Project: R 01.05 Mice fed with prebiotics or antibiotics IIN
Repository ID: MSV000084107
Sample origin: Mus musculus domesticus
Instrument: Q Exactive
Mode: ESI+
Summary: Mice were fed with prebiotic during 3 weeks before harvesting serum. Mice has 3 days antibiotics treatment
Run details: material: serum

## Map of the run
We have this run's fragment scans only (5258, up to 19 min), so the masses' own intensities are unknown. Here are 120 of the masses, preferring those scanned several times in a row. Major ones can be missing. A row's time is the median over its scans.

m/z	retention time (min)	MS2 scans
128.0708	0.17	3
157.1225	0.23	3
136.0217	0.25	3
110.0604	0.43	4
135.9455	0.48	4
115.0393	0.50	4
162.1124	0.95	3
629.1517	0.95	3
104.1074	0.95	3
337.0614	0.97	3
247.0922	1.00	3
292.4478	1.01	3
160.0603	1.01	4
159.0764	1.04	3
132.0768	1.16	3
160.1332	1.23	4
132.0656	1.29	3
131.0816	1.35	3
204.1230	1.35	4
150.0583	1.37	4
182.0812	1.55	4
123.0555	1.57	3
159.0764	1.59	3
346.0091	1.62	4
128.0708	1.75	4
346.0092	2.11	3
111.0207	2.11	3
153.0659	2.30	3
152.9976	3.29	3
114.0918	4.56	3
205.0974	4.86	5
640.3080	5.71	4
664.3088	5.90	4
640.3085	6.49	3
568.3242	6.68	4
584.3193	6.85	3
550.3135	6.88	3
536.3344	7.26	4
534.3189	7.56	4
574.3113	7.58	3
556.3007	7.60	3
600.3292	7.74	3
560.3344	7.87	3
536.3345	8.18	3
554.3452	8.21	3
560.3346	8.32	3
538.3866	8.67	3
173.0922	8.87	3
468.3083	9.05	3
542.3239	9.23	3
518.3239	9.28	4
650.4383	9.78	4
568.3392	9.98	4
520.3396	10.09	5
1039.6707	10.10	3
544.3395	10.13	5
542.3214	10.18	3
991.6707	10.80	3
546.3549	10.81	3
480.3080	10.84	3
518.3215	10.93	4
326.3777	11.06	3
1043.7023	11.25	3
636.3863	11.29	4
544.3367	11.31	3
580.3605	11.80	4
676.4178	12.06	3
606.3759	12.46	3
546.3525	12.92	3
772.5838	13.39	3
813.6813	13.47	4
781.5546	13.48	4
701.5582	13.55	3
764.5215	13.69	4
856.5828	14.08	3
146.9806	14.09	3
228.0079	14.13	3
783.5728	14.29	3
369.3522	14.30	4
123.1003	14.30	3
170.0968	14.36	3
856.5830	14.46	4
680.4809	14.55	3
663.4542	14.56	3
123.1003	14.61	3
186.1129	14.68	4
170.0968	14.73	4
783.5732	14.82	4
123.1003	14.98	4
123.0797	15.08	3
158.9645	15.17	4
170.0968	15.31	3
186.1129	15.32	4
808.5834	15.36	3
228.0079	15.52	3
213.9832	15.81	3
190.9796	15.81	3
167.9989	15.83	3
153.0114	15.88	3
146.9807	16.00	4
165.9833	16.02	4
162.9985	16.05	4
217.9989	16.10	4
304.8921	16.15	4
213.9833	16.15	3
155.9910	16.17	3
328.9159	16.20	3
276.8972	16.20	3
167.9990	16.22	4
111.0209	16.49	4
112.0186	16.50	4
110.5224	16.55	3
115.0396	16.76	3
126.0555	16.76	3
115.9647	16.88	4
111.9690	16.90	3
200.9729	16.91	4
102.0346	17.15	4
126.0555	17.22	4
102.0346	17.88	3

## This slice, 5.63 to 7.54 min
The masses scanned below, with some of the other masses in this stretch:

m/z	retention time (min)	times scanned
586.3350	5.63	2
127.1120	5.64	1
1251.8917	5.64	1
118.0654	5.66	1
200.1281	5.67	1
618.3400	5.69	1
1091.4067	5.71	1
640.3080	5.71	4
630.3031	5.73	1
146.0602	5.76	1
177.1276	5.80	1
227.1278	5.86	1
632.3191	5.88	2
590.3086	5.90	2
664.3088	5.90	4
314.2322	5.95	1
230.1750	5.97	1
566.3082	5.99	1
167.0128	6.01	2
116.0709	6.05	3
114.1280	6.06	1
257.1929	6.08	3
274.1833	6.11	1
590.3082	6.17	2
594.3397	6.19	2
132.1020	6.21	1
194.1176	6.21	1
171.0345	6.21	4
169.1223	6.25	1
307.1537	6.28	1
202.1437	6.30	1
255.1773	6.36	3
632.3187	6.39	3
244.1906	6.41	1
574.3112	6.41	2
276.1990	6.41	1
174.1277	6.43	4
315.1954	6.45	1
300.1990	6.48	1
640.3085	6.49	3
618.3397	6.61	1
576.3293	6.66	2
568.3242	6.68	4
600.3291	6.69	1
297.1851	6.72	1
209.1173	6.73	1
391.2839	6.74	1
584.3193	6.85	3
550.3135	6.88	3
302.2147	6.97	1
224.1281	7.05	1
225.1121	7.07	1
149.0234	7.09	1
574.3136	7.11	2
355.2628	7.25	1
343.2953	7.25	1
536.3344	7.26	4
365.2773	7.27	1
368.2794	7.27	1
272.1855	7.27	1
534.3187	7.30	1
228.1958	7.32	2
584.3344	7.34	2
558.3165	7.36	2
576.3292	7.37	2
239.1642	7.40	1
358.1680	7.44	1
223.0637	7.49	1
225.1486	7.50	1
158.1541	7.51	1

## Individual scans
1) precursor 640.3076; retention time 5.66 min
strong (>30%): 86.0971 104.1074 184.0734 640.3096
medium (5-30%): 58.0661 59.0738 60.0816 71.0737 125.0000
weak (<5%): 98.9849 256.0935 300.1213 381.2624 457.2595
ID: Tentative formulas, best first: C33H47NNaO10+, score 0.13. Small ions: 104.1074 C5H14NO+, 86.0971 C5H12N+, 60.0816 C3H10N+. Commonly read as 104.1074 (choline), though other structures fit.

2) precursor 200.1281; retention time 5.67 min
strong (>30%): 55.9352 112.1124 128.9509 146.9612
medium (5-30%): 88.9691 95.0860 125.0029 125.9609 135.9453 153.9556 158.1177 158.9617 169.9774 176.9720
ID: Composition C10H18NO3+; not identified further. Much of the strong signal is not assigned to this ion.

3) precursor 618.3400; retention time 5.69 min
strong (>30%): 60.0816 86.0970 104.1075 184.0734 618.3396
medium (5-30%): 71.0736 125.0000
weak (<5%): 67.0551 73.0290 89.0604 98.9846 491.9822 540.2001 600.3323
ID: Ion C30H53NO10P+, likely [M+H]+ of C30H52NO10P; structure open. (p = 0.75).
Assigned peaks: m/z 618.3396 precursor; m/z 184.0734 C5H15NO4P+; m/z 125.0000 C2H6O4P+; m/z 104.1075 C5H14NO+; m/z 86.0970 C5H12N+; m/z 73.0290 C3H5O2+; m/z 60.0816 C3H10N+

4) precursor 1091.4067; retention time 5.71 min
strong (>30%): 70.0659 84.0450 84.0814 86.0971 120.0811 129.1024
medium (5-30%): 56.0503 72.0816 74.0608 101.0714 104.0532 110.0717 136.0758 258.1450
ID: Small ions: 129.1024 C6H13N2O+, 120.0811 C8H10N+, 110.0717 C5H8N3+, 101.0714 C4H9N2O+, 86.0971 C5H12N+, 84.0814 C5H10N+, 84.0450 C4H6NO+, 74.0608 C3H8NO+, 72.0816 C4H10N+, 70.0659 C4H8N+, 56.0503 C3H6N+. Commonly read as 120.0811 (phenylalanine immonium), 86.0971 (leucine or isoleucine immonium), 84.0814 (lysine or pipecolate immonium), though other structures fit.

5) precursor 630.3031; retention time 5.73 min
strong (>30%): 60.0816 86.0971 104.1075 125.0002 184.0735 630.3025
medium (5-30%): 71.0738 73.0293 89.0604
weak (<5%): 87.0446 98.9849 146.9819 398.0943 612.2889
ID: Tentative formulas, best first: C28H50NNaO11P+, score 0.12. Small ions: 104.1075 C5H14NO+, 89.0604 C4H9O2+, 86.0971 C5H12N+, 73.0293 C3H5O2+, 60.0816 C3H10N+. Commonly read as 104.1075 (choline), though other structures fit.

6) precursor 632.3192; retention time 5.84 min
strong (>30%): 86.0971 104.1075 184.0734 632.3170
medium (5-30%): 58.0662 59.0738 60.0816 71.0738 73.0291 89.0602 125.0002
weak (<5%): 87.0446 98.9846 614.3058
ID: Tentative formulas, best first: C30H51NO11P+, score 0.77; C35H47NNaO8+, score 0.20. If right, neutral C30H50NO11P, [M+H]+. Under C30H51NO11P+: peaks explained: 184.0734 C5H15NO4P+, 125.0002 C2H6O4P+, 104.1075 C5H14NO+, 89.0602 C4H9O2+, 86.0971 C5H12N+, 73.0291 C3H5O2+, 60.0816 C3H10N+, 58.0662 C3H8N+.

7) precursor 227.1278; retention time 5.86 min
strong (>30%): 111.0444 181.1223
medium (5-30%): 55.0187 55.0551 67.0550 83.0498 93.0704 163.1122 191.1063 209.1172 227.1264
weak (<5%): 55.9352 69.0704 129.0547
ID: Ion C12H19O4+, likely [M+H]+ of C12H18O4; structure open. (p = 0.85).
Assigned peaks: m/z 227.1264 precursor; m/z 209.1172 C12H17O3+ (H2O lost); m/z 181.1223 C11H17O2+ (CH2O2 lost); m/z 163.1122 C11H15O+ (CH2O2 + H2O lost); m/z 129.0547 C6H9O3+ (C6H10O lost); m/z 111.0444 C6H7O2+; m/z 93.0704 C7H9+; m/z 83.0498 C5H7O+; m/z 69.0704 C5H9+; m/z 67.0550 C5H7+; m/z 55.0551 C4H7+; m/z 55.0187 C3H3O+

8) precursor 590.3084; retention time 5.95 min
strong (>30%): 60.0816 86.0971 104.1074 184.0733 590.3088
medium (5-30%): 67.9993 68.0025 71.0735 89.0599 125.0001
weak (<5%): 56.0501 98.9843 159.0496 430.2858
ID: Ion formula probably C28H49NO10P+. (p = 0.75).
Assigned peaks: m/z 590.3088 precursor; m/z 184.0733 C5H15NO4P+; m/z 125.0001 C2H6O4P+; m/z 104.1074 C5H14NO+; m/z 98.9843 H4O4P+; m/z 89.0599 C4H9O2+; m/z 86.0971 C5H12N+; m/z 60.0816 C3H10N+; m/z 56.0501 C3H6N+

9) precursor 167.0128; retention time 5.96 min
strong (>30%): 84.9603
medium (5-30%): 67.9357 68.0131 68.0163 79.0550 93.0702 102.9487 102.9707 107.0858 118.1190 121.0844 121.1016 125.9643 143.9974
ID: Likely calcium adduct ion: CaC5H7N2O2+. This scan alone may not settle the call. (p = 0.74)

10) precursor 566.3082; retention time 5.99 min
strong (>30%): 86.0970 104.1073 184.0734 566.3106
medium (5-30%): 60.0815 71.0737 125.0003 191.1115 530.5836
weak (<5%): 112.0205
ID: Small ions: 104.1073 C5H14NO+, 86.0970 C5H12N+, 60.0815 C3H10N+. Commonly read as 104.1073 (choline), though other structures fit.

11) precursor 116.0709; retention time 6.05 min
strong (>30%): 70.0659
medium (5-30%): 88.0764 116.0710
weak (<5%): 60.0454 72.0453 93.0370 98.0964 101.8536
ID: Likely Proline, O=C(O)C1CCCN1 (C5H9NO2, [M+H]+). (p = 0.71).
Candidates for C5H9NO2 [M+H]+, with the chance of each: Proline, O=C(O)C1CCCN1 (71%); not listed (29%)
Assigned peaks: m/z 116.0710 precursor; m/z 88.0764 C4H10NO+ (CO lost); m/z 70.0659 C4H8N+ pyrrolinium (proline/pyrrolidine immonium)

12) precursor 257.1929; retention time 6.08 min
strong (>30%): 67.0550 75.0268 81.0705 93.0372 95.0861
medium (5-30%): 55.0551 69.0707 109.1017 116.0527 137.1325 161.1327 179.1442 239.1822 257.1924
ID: Likely aluminium adduct ion: AlC13H28NO2+. (p = 0.63)

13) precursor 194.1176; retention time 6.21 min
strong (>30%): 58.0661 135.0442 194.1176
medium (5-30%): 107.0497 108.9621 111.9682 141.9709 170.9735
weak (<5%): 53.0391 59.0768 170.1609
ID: [M]+ of C11H16NO2; best candidate, uncertain: (4-carboxyphenyl)methyl-trimethylazanium, C[N+](C)(C)Cc1ccc(C(=O)O)cc1. (p = 0.56).
Candidates for C11H16NO2 [M]+, with the chance of each: (4-carboxyphenyl)methyl-trimethylazanium, C[N+](C)(C)Cc1ccc(C(=O)O)cc1 (56%); (3-carboxyphenyl)methyl-trimethylazanium, C[N+](C)(C)Cc1cccc(C(=O)O)c1 (6%); not listed (38%)
Assigned peaks: m/z 194.1176 precursor; m/z 135.0442 C8H7O2+ (C3H9N lost); m/z 107.0497 C7H7O+ (C4H9NO lost); m/z 58.0661 C3H8N+; m/z 53.0391 C4H5+

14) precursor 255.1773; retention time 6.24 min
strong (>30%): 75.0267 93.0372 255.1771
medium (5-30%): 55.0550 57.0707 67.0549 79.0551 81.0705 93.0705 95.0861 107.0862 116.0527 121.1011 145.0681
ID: Tentative formulas, best first: C15H27OS+, score 0.59. Under C15H27OS+: assigned ions: 145.0681 C7H13OS+, 121.1011 C9H13+, 107.0862 C8H11+, 95.0861 C7H11+, 93.0705 C7H9+, 93.0372 C3H9OS+, 81.0705 C6H9+, 79.0551 C6H7+, 75.0267 C3H7S+, 67.0549 C5H7+, 57.0707 C4H9+, 55.0550 C4H7+.

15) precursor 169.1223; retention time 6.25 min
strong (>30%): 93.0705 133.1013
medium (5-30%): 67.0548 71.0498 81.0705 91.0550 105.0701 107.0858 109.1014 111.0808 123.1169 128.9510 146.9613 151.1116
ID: Ion C10H17O2+, likely [M+H]+ of C10H16O2; structure open. (p = 0.89).
Assigned peaks: m/z 151.1116 C10H15O+ (H2O lost); m/z 133.1013 C10H13+ (2 H2O lost); m/z 123.1169 C9H15+ (CH2O2 lost); m/z 111.0808 C7H11O+ (C3H6O lost); m/z 109.1014 C8H13+ (C2H4O2 lost); m/z 107.0858 C8H11+ (C2H6O2 lost); m/z 105.0701 C8H9+; m/z 93.0705 C7H9+ (C3H8O2 lost); m/z 91.0550 C7H7+; m/z 81.0705 C6H9+ (C4H8O2 lost); m/z 71.0498 C4H7O+ (C6H10O lost); m/z 67.0548 C5H7+

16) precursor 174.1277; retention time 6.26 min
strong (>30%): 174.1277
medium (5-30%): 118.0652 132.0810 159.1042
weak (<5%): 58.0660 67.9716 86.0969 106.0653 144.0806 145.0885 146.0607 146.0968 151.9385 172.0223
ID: Likely 2,2,4-Trimethyl-1,2-dihydroquinoline, CC1=CC(C)(C)Nc2ccccc21 (C12H15N, [M+H]+). (p = 0.79).
Candidates for C12H15N [M+H]+, with the chance of each: 2,2,4-Trimethyl-1,2-dihydroquinoline, CC1=CC(C)(C)Nc2ccccc21 (79%); not listed (21%)
Assigned peaks: m/z 174.1277 precursor; m/z 159.1042 C11H13N+•; m/z 146.0968 C10H12N+ (C2H4 lost); m/z 145.0885 C10H11N+•; m/z 144.0806 C10H10N+ (C2H6 lost); m/z 132.0810 C9H10N+ (C3H6 lost); m/z 118.0652 C8H8N+ (C4H8 lost); m/z 106.0653 C7H8N+ (C5H8 lost); m/z 86.0969 C5H12N+ (C7H4 lost); m/z 58.0660 C3H8N+

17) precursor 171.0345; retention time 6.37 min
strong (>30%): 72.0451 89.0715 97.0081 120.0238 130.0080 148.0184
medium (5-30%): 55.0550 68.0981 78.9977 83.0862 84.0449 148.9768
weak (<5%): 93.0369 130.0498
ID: Small ions: 84.0449 C4H6NO+, 55.0550 C4H7+.

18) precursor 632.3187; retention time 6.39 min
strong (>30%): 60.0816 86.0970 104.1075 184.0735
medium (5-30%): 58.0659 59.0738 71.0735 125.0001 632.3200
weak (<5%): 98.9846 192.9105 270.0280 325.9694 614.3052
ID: Tentative formulas, best first: C35H47NNaO8+, score 0.55. If right, neutral C35H47NO8, [M+Na]+. Under C35H47NNaO8+: assigned ions: 104.1075 C5H14NO+, 86.0970 C5H12N+, 60.0816 C3H10N+, 58.0659 C3H8N+.

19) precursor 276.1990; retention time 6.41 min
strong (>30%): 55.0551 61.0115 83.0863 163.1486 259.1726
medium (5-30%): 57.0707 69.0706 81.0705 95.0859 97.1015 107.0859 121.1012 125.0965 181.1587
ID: Ion formula probably C14H30NO2S+. This scan alone may not settle the call. (p = 0.74).
Candidates for C14H26O2S [M+NH4]+, with the chance of each: CCCCCCCCCC1CC(=O)OCCS1 (in silico) (10%); not listed (90%)
Assigned peaks: m/z 181.1587 C12H21O+; m/z 163.1486 C12H19+; m/z 125.0965 C8H13O+; m/z 121.1012 C9H13+; m/z 107.0859 C8H11+; m/z 97.1015 C7H13+; m/z 95.0859 C7H11+; m/z 83.0863 C6H11+; m/z 81.0705 C6H9+; m/z 69.0706 C5H9+; m/z 61.0115 C2H5S+; m/z 57.0707 C4H9+; m/z 55.0551 C4H7+

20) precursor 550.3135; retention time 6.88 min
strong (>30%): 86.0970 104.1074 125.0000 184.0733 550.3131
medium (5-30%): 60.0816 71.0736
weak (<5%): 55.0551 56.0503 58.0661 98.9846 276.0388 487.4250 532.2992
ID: Composition C26H49NO9P+; not identified further. (p = 0.93).
Assigned peaks: m/z 550.3131 precursor; m/z 184.0733 C5H15NO4P+; m/z 125.0000 C2H6O4P+; m/z 104.1074 C5H14NO+; m/z 86.0970 C5H12N+; m/z 60.0816 C3H10N+

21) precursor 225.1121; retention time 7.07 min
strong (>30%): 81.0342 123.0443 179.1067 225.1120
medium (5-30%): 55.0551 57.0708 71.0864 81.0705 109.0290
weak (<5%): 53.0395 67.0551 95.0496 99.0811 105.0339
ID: Ion C12H17O4+, likely [M+H]+ of C12H16O4; structure open. (p = 0.99).
Assigned peaks: m/z 225.1120 precursor; m/z 179.1067 C11H15O2+ (CH2O2 lost); m/z 123.0443 C7H7O2+; m/z 109.0290 C6H5O2+; m/z 99.0811 C6H11O+; m/z 95.0496 C6H7O+; m/z 81.0705 C6H9+; m/z 81.0342 C5H5O+; m/z 71.0864 C5H11+; m/z 67.0551 C5H7+; m/z 57.0708 C4H9+; m/z 55.0551 C4H7+

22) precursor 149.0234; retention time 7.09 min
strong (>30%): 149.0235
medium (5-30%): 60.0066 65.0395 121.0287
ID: Composition C8H5O3+; not identified further. (p = 1.00).
Assigned peaks: m/z 149.0235 precursor; m/z 121.0287 C7H5O2+ (CO lost); m/z 65.0395 C5H5+ (C3O3 lost)

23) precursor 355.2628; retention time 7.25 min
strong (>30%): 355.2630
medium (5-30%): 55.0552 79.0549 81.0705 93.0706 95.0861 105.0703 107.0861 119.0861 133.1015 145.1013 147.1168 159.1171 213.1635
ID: Composition C24H35O2+; not identified further. (p = 1.00).
Assigned peaks: m/z 355.2630 precursor; m/z 159.1171 C12H15+; m/z 147.1168 C11H15+; m/z 145.1013 C11H13+; m/z 133.1015 C10H13+; m/z 119.0861 C9H11+; m/z 107.0861 C8H11+; m/z 105.0703 C8H9+; m/z 95.0861 C7H11+; m/z 93.0706 C7H9+; m/z 81.0705 C6H9+; m/z 79.0549 C6H7+; m/z 55.0552 C4H7+

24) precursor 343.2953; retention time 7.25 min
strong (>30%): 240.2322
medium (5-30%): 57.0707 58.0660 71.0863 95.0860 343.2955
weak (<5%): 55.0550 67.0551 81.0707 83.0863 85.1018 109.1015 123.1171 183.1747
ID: Neutral formula C19H38N2O3 ([M+H]+); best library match Lauramidopropyl betaine, SMILES CCCCCCCCCCCC(=O)NCCC[N+](C)(C)CC(=O)[O-]. The spectrum does not place double bonds or branches.
Assigned peaks: m/z 343.2955 precursor; m/z 183.1747 C12H23O+; m/z 109.1015 C8H13+; m/z 95.0860 C7H11+; m/z 85.1018 C6H13+; m/z 83.0863 C6H11+; m/z 81.0707 C6H9+; m/z 71.0863 C5H11+; m/z 67.0551 C5H7+; m/z 58.0660 C3H8N+; m/z 57.0707 C4H9+

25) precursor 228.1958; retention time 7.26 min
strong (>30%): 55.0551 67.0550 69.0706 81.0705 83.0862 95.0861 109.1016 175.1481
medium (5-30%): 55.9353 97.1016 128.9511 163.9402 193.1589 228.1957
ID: Composition C13H26NO2+; not identified further. (p = 1.00).
Assigned peaks: m/z 228.1957 precursor; m/z 193.1589 C13H21O+ (H2O + NH3 lost); m/z 175.1481 C13H19+ (2 H2O + NH3 lost); m/z 109.1016 C8H13+; m/z 97.1016 C7H13+; m/z 95.0861 C7H11+; m/z 83.0862 C6H11+; m/z 81.0705 C6H9+; m/z 69.0706 C5H9+; m/z 67.0550 C5H7+; m/z 55.0551 C4H7+

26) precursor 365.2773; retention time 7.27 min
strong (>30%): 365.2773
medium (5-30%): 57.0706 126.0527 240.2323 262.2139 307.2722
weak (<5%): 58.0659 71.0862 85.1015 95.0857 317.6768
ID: Appears at about the same time as scan 24, and together they fit one molecule, C19H38N2O3, as [M+H]+ there and [M+Na]+ here. [M+Na]+ of C19H38N2O3: Lauramidopropyl betaine, CCCCCCCCCCCC(=O)NCCC[N+](C)(C)CC(=O)[O-], or an isomer much like it. (p = 0.91). Class: Carboxylic acids and derivatives.
Assigned peaks: m/z 365.2773 precursor; m/z 307.2722 C17H36N2NaO+ (C2H2O2 lost); m/z 240.2323 C15H30NO+; m/z 126.0527 C4H9NNaO2+; m/z 95.0857 C7H11+; m/z 85.1015 C6H13+; m/z 71.0862 C5H11+; m/z 58.0659 C3H8N+; m/z 57.0706 C4H9+

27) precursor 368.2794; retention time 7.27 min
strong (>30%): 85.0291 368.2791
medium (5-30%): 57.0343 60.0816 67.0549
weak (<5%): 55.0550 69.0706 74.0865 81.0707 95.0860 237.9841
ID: Composition C21H38NO4+; not identified further. (p = 1.00). Class: Fatty Acyls.
Assigned peaks: m/z 368.2791 precursor; m/z 95.0860 C7H11+; m/z 85.0291 C4H5O2+; m/z 81.0707 C6H9+; m/z 69.0706 C5H9+; m/z 67.0549 C5H7+; m/z 60.0816 C3H10N+; m/z 57.0343 C3H5O+

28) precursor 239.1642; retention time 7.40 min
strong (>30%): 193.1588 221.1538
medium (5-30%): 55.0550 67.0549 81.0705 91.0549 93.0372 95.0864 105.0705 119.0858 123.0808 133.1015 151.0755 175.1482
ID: Neutral formula C14H22O3 ([M+H]+); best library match 3,4-Dimethyl-5-pentyl-2-furanpropanoic acid, SMILES CCCCCc1oc(CCC(=O)O)c(C)c1C.
Assigned peaks: m/z 221.1538 C14H21O2+ (H2O lost); m/z 193.1588 C13H21O+ (CH2O2 lost); m/z 175.1482 C13H19+ (CH2O2 + H2O lost); m/z 151.0755 C9H11O2+ (C5H12O lost); m/z 133.1015 C10H13+; m/z 123.0808 C8H11O+; m/z 119.0858 C9H11+; m/z 105.0705 C8H9+; m/z 95.0864 C7H11+; m/z 91.0549 C7H7+; m/z 81.0705 C6H9+; m/z 67.0549 C5H7+

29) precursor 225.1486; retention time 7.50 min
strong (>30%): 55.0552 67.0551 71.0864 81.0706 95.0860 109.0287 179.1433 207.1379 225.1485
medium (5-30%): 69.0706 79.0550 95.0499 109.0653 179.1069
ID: Composition C13H21O3+; not identified further. (p = 1.00).
Assigned peaks: m/z 225.1485 precursor; m/z 207.1379 C13H19O2+ (H2O lost); m/z 179.1433 C12H19O+ (CH2O2 lost); m/z 179.1069 C11H15O2+ (C2H6O lost); m/z 109.0653 C7H9O+; m/z 109.0287 C6H5O2+; m/z 95.0860 C7H11+; m/z 95.0499 C6H7O+; m/z 81.0706 C6H9+; m/z 79.0550 C6H7+; m/z 71.0864 C5H11+; m/z 69.0706 C5H9+; m/z 67.0551 C5H7+; m/z 55.0552 C4H7+

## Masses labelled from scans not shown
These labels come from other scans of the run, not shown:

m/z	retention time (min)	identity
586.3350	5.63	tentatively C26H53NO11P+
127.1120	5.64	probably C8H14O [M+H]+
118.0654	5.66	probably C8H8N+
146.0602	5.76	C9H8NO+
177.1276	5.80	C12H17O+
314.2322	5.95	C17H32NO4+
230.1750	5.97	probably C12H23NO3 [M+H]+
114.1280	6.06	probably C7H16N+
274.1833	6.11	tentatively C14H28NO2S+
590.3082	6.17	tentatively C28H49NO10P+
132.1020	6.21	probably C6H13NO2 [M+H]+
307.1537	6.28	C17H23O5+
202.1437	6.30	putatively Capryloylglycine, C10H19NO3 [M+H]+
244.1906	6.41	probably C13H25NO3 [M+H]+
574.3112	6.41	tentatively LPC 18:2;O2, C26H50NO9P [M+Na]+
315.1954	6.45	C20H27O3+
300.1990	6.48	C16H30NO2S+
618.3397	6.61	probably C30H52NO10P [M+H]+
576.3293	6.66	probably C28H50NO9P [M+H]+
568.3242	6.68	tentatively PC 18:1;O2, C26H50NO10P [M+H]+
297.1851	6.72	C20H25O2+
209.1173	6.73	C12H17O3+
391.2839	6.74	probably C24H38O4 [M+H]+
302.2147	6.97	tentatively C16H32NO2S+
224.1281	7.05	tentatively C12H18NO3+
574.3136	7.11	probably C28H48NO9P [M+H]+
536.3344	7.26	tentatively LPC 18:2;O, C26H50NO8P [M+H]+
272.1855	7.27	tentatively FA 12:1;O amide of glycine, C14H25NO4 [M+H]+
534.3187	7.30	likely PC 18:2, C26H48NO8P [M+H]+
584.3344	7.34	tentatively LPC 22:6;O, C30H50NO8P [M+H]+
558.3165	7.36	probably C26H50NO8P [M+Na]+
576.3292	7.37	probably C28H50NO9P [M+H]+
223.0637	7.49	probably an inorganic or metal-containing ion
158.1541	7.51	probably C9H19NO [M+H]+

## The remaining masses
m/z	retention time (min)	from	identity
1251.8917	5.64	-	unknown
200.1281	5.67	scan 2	probably C10H18NO3+ (the spectrum may be mixed)
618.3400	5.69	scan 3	probably C30H52NO10P [M+H]+
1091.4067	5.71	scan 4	unknown
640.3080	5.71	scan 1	unknown
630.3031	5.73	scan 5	unknown
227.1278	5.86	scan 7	probably C12H18O4 [M+H]+
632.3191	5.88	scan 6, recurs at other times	unknown (perhaps background, or a peak's tail)
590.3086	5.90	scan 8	tentatively C28H49NO10P+
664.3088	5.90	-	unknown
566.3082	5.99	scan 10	unknown
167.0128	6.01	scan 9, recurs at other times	probably a calcium adduct ion (perhaps background, or a peak's tail)
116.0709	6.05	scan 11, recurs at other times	likely Proline, C5H9NO2 [M+H]+ (perhaps background, or a peak's tail)
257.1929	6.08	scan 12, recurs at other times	probably an aluminium adduct ion (perhaps background, or a peak's tail)
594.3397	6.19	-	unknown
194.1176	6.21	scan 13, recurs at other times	tentatively (4-carboxyphenyl)methyl-trimethylazanium, C11H16NO2 [M]+, usually a lab contaminant (perhaps background, or a peak's tail)
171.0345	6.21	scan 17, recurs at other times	unknown (perhaps background, or a peak's tail)
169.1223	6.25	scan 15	probably C10H16O2 [M+H]+
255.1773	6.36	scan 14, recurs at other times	unknown (perhaps background, or a peak's tail)
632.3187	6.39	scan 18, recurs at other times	unknown (perhaps background, or a peak's tail)
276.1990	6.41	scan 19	tentatively C14H30NO2S+
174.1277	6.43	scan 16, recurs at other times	likely 2,2,4-Trimethyl-1,2-dihydroquinoline, C12H15N [M+H]+, usually a lab contaminant (perhaps background, or a peak's tail)
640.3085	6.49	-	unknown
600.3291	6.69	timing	probably [M+H-H2O]+ of the molecule that gives 618.3397 (C30H52NO10P)
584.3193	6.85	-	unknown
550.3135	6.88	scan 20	C26H49NO9P+
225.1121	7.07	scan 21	probably C12H16O4 [M+H]+
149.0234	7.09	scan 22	C8H5O3+
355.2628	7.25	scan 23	C24H35O2+
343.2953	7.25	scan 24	putatively Lauramidopropyl betaine or an isomer, C19H38N2O3 [M+H]+, usually a lab contaminant
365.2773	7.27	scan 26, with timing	probably [M+Na]+ of the molecule that gives 343.2953 (putatively Lauramidopropyl betaine or an isomer), usually a lab contaminant
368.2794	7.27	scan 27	C21H38NO4+
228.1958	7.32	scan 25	C13H26NO2+
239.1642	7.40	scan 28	putatively 3,4-Dimethyl-5-pentyl-2-furanpropanoic acid, C14H22O3 [M+H]+
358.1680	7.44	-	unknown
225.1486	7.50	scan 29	C13H21O3+

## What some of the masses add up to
- At 6.61 min, 2 masses probably come from one molecule, C30H52NO10P: 618.3397 [M+H]+ and 600.3291 [M+H-H2O]+.
- At 7.25 min, 2 masses probably come from one molecule, putatively Lauramidopropyl betaine or an isomer (C19H38N2O3), usually a lab contaminant: 343.2953 [M+H]+ and 365.2773 [M+Na]+.